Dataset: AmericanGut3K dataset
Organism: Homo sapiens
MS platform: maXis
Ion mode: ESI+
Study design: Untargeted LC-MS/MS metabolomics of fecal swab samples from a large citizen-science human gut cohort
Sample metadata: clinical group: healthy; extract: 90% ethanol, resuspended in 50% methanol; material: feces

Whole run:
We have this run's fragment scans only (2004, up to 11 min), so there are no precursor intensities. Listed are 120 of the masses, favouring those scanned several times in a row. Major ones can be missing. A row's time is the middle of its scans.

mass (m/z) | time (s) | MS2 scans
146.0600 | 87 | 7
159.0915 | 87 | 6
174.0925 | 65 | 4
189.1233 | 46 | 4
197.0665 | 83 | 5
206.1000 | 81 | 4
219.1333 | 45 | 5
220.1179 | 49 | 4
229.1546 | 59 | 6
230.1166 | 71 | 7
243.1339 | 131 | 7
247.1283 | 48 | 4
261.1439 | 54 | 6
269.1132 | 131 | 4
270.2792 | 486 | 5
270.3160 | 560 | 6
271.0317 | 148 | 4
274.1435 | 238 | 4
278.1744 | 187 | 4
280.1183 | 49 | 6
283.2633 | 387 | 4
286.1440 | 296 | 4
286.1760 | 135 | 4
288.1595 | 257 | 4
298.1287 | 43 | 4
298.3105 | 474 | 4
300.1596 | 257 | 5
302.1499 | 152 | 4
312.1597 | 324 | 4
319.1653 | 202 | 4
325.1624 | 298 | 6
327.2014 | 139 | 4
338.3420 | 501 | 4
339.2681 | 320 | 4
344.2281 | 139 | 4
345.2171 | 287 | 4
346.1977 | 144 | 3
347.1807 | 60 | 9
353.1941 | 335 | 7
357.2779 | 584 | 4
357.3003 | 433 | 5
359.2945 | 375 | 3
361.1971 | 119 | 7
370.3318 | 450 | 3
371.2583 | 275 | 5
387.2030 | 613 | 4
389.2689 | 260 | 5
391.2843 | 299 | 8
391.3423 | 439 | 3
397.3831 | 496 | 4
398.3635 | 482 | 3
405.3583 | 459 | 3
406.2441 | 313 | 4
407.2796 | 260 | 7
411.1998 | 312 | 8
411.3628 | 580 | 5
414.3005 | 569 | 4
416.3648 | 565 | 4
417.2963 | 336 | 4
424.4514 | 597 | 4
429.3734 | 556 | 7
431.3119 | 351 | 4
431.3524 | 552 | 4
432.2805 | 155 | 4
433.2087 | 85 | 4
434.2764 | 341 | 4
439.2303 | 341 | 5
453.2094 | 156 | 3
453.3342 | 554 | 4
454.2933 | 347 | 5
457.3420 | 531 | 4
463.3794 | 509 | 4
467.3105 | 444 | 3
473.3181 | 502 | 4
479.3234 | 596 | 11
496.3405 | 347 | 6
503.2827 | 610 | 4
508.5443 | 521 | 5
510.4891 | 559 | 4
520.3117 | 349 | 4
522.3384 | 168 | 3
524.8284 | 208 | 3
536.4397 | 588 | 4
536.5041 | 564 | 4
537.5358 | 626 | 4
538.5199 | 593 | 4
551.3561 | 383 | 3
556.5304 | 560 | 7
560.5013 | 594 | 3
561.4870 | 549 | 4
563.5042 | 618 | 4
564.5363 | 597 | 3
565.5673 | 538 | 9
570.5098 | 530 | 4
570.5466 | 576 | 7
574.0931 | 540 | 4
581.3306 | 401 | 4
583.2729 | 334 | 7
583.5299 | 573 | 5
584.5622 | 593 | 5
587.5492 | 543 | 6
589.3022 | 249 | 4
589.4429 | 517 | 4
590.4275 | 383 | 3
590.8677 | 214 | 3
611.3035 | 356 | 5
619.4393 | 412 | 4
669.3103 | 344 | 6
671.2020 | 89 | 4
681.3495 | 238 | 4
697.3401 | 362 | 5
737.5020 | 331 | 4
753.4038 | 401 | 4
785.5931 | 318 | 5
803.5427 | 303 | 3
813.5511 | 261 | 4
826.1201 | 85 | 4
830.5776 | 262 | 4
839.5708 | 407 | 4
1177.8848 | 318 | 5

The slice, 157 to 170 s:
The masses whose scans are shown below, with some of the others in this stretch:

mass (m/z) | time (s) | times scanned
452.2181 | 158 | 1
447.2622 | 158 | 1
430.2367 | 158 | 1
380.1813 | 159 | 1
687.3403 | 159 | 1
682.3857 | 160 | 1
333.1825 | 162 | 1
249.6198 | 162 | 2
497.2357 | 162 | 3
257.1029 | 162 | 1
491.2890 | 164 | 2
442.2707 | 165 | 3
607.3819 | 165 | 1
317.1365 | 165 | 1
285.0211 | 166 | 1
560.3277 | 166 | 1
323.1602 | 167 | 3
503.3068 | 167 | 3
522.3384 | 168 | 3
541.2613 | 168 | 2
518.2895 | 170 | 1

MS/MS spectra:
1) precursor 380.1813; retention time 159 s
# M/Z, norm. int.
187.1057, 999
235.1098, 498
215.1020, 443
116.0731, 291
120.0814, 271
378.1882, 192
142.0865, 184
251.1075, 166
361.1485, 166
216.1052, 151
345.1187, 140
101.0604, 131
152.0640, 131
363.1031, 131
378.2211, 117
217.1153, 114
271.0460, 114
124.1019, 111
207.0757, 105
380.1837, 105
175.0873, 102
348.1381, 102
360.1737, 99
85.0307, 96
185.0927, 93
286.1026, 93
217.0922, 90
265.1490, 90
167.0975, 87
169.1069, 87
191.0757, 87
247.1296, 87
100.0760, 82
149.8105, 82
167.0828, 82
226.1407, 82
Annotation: Ion formula probably C18H26N3O6+. Much of the strong signal is not assigned to this ion.

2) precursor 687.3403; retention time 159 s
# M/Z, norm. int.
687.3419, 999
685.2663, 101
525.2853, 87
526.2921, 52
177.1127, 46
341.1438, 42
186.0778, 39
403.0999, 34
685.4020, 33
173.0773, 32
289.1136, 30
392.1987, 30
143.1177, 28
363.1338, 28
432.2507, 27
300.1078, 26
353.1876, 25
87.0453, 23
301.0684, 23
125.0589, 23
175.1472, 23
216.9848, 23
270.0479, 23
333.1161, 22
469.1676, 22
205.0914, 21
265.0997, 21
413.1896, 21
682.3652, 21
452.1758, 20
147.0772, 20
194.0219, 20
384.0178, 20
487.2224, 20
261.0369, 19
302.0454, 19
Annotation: Ion formula probably C28H56NaO17+. A better scan would help confirm this.

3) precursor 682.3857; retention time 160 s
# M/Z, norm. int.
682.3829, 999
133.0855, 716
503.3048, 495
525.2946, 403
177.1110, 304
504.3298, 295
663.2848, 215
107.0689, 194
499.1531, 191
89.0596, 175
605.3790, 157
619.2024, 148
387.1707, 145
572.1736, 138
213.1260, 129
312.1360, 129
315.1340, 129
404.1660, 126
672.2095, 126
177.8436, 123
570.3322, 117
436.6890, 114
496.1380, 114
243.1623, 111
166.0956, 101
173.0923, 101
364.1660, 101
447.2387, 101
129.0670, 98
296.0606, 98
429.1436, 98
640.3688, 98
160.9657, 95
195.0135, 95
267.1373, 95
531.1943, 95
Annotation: Composition C28H60NO17+; not identified further. A better scan would help confirm this.

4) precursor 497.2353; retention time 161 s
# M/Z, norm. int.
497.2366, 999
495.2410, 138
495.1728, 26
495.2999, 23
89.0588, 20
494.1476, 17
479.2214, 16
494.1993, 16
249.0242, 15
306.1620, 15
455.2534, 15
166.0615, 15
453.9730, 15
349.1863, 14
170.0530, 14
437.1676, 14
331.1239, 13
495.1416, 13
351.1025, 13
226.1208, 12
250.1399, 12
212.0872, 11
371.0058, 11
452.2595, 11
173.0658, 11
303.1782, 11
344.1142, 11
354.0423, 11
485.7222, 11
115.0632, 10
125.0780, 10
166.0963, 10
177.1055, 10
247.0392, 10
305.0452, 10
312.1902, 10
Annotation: Low-mass fragments fit 166.0963 C8H12N3O+, 89.0588 C4H9O2+. No confident formula. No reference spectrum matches.

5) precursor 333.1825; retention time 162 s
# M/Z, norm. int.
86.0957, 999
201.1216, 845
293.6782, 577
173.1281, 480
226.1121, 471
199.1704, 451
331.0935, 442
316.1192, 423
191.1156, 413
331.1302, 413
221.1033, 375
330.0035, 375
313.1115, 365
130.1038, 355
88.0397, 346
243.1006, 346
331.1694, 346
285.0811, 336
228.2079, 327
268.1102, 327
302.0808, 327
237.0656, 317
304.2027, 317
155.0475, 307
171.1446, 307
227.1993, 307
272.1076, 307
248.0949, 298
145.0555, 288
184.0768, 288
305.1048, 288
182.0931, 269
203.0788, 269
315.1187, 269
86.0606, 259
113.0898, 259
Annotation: Neutral losses: C8H13NO5 to 130.1038. Low-mass fragments fit 173.1281 C8H17N2O2+, 88.0397 C3H6NO2+, 86.0957 C5H12N+. No confident formula. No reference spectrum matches.

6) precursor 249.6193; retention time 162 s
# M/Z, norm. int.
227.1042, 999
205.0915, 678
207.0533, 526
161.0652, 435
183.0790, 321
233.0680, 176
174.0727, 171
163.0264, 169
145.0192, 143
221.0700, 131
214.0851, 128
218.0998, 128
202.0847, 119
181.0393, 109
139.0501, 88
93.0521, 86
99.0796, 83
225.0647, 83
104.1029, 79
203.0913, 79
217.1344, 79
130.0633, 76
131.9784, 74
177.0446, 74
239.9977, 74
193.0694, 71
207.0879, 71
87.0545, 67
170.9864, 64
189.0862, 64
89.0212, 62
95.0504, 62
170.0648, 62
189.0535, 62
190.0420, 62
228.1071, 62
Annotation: No confident formula. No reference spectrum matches.

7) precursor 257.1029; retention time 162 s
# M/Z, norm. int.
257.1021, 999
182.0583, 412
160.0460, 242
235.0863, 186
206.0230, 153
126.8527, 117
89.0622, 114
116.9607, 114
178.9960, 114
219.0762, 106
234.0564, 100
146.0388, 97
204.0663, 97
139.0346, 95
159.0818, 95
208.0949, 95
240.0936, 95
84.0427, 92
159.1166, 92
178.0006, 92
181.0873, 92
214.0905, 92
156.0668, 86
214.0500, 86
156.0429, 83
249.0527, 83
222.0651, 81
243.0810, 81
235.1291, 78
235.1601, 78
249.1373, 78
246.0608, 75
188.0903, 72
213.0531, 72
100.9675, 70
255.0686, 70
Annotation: Neutral losses: H2O + NH3 to 222.0651. No confident formula. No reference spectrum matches.

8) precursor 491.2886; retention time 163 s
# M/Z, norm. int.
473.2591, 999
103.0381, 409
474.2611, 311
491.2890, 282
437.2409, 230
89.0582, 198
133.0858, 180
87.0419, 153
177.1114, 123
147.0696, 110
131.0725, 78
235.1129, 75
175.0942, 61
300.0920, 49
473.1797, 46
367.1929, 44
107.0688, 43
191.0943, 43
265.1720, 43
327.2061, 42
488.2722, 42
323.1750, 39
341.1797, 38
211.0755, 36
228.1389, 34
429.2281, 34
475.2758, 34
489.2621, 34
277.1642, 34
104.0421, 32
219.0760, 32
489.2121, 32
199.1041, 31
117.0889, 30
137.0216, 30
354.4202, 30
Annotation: Low-mass fragments fit 133.0858 C6H13O3+, 103.0381 C4H7O3+. No confident formula. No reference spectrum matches.

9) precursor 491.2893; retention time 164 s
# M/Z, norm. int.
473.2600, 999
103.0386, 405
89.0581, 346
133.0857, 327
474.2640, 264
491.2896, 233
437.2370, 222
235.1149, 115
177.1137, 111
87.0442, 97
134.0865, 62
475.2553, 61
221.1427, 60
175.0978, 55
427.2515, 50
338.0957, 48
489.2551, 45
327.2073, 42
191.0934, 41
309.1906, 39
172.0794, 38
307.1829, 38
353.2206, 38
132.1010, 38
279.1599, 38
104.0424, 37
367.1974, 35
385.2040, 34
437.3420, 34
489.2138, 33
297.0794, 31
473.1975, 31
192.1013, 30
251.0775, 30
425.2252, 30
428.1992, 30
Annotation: Low-mass fragments fit 133.0857 C6H13O3+, 103.0386 C4H7O3+, 87.0442 C4H7O2+. No confident formula. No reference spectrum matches.

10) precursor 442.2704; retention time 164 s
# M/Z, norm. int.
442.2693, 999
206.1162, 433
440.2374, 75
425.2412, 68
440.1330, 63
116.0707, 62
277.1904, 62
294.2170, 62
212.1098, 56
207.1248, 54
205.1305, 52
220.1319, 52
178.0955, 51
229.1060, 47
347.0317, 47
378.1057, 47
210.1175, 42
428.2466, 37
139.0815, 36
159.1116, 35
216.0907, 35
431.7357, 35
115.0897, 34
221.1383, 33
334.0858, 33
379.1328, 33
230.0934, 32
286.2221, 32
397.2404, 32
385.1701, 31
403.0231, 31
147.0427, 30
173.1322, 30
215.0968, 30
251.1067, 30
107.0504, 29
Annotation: Ion formula probably C25H36N3O4+.
Peak assignments:
116.0707 C5H10NO2+
147.0427 C9H7O2+
159.1116 C7H15N2O2+
173.1322 C13H17+
206.1162 C12H16NO2+
207.1248 C12H17NO2+•
220.1319 C13H18NO2+
251.1067 C17H15O2+
277.1904 C16H25N2O2+
294.2170 C16H28N3O2+
425.2412 C25H33N2O4+ loss of NH3
442.2693 C25H36N3O4+ (precursor)

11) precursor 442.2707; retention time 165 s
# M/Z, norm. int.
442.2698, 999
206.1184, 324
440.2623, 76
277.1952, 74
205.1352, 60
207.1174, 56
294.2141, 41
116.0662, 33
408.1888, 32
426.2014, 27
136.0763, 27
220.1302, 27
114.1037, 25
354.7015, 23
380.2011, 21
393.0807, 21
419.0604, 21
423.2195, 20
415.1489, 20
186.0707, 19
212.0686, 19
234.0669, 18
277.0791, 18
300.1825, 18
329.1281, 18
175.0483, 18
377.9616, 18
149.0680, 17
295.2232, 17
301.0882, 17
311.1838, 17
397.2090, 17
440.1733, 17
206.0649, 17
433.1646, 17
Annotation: Composition C25H36N3O4+; not identified further. A better scan would help confirm this.

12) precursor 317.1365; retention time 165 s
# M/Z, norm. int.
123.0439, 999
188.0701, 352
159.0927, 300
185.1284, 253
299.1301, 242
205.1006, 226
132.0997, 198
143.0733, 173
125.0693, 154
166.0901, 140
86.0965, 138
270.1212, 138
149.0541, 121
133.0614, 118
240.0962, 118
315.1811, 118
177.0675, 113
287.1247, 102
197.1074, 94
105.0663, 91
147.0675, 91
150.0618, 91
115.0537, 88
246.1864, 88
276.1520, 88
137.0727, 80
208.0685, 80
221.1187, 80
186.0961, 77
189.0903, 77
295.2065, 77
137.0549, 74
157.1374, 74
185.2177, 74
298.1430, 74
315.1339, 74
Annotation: Neutral losses: CH2O to 287.1247. Low-mass fragments fit 123.0439 C7H7O2+, 115.0537 C9H7+, 86.0965 C5H12N+. No confident formula. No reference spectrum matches.

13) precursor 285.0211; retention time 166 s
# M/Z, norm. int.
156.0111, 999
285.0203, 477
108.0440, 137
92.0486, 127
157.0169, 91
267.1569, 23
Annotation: [M+H]+ of C10H9ClN4O2S: Sulfachloropyridazine, Nc1ccc(S(=O)(=O)Nc2ccc(Cl)nn2)cc1.
Chance of each structure for C10H9ClN4O2S [M+H]+:
Sulfachloropyridazine, Nc1ccc(S(=O)(=O)Nc2ccc(Cl)nn2)cc1 91%
Sulfaclozine, Nc1ccc(S(=O)(=O)Nc2cncc(Cl)n2)cc1 4%
none of these 5%
Peak assignments:
92.0486 C6H6N+ (*c1ccc(N)cc1)
108.0440 C6H6NO+
156.0111 C6H6NO2S+ (*S(=O)(=O)c1ccc(N)cc1)
285.0203 C10H10ClN4O2S+ (precursor)

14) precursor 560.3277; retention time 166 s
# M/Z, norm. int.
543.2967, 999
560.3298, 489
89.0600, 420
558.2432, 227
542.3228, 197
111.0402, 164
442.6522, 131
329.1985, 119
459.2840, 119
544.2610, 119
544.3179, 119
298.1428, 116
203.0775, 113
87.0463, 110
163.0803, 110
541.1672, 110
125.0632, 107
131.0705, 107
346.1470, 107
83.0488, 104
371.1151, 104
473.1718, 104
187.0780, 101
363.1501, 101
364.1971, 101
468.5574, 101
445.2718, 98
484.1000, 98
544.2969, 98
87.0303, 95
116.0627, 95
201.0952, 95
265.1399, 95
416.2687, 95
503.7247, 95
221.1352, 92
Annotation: Composition C24H50NO13+; not identified further. A better scan would help confirm this.

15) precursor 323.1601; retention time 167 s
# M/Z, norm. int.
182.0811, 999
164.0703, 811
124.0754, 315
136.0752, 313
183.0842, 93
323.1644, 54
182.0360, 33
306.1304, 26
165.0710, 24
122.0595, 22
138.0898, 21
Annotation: Ion formula probably C16H23N2O5+.
Peak assignments:
124.0754 C7H10NO+
136.0752 C8H10NO+
164.0703 C9H10NO2+
182.0811 C9H12NO3+

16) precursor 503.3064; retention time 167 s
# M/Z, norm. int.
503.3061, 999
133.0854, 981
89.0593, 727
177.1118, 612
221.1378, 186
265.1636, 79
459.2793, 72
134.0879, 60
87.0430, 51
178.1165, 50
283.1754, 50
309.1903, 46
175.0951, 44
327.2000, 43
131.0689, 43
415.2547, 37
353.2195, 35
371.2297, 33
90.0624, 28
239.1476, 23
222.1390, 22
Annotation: Level 2: undecaethylene glycol | C22H46O12 | [M+H]+ | OCCOCCOCCOCCOCCOCCOCCOCCOCCOCCOCCO.
Peak assignments:
87.0430 C4H7O2+
89.0593 C4H9O2+ (*CCOCCO)
131.0689 C6H11O3+
133.0854 C6H13O3+ (*CCOCCOCCO)
175.0951 C8H15O4+
177.1118 C8H17O4+ (*CCOCCOCCOCCO)
221.1378 C10H21O5+ (*CCOCCOCCOCCOCCO)
239.1476 C10H23O6+ (*OCCOCCOCCOCCOCCO)
265.1636 C12H25O6+ (*CCOCCOCCOCCOCCOCCO)
283.1754 C12H27O7+ (*OCCOCCOCCOCCOCCOCCO)
327.2000 C14H31O8+ (*OCCOCCOCCOCCOCCOCCOCCO)
503.3061 C22H47O12+ (precursor)

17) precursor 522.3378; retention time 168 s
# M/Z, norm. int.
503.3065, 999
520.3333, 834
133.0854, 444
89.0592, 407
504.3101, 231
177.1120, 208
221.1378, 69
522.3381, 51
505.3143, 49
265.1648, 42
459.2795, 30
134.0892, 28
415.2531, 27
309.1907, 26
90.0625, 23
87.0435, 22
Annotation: Low-mass fragments fit 133.0854 C6H13O3+, 89.0592 C4H9O2+. No confident formula. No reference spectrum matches.

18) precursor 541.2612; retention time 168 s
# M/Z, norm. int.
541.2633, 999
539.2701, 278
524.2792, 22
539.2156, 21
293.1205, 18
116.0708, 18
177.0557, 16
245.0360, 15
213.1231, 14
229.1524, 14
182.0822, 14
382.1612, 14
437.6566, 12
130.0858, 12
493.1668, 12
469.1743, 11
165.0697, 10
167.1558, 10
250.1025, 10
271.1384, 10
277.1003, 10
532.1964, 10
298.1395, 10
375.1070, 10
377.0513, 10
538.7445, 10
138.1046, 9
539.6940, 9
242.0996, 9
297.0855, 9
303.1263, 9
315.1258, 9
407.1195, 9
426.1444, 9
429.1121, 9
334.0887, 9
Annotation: Elutes with scan 16, and together they fit one molecule, C22H46O12, as [M+H]+ there and [M+K]+ here. So this ion is probably C22H46KO12+.

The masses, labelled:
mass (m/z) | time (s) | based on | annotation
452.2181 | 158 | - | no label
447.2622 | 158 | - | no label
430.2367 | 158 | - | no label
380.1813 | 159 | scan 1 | tentatively C18H26N3O6+ (the spectrum may be mixed)
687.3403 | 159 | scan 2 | tentatively C28H56NaO17+
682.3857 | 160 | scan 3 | probably C28H60NO17+
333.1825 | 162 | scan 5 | no label
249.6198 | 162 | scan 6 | no label
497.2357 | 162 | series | probably an ethoxylated polymer, one of a series with steps of C2H4O
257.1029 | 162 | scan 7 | no label
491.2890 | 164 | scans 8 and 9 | no label
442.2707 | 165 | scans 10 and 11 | tentatively C25H36N3O4+
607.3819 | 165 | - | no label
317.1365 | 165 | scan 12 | no label
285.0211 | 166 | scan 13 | Sulfachloropyridazine, C10H9ClN4O2S [M+H]+, often an added standard
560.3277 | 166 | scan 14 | probably C24H50NO13+, in a PEG-type series, so probably a contaminant
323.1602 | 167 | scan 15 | tentatively C16H23N2O5+
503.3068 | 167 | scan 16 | putatively undecaethylene glycol, C22H46O12 [M+H]+, usually a lab contaminant
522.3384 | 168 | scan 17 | no label
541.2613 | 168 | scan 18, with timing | probably [M+K]+ of the molecule that gives 503.3068 (putatively undecaethylene glycol), usually a lab contaminant
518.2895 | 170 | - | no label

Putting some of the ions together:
- At 167 s, 2 masses probably come from one molecule, putatively undecaethylene glycol (C22H46O12), usually a lab contaminant: 503.3068 [M+H]+ and 541.2613 [M+K]+.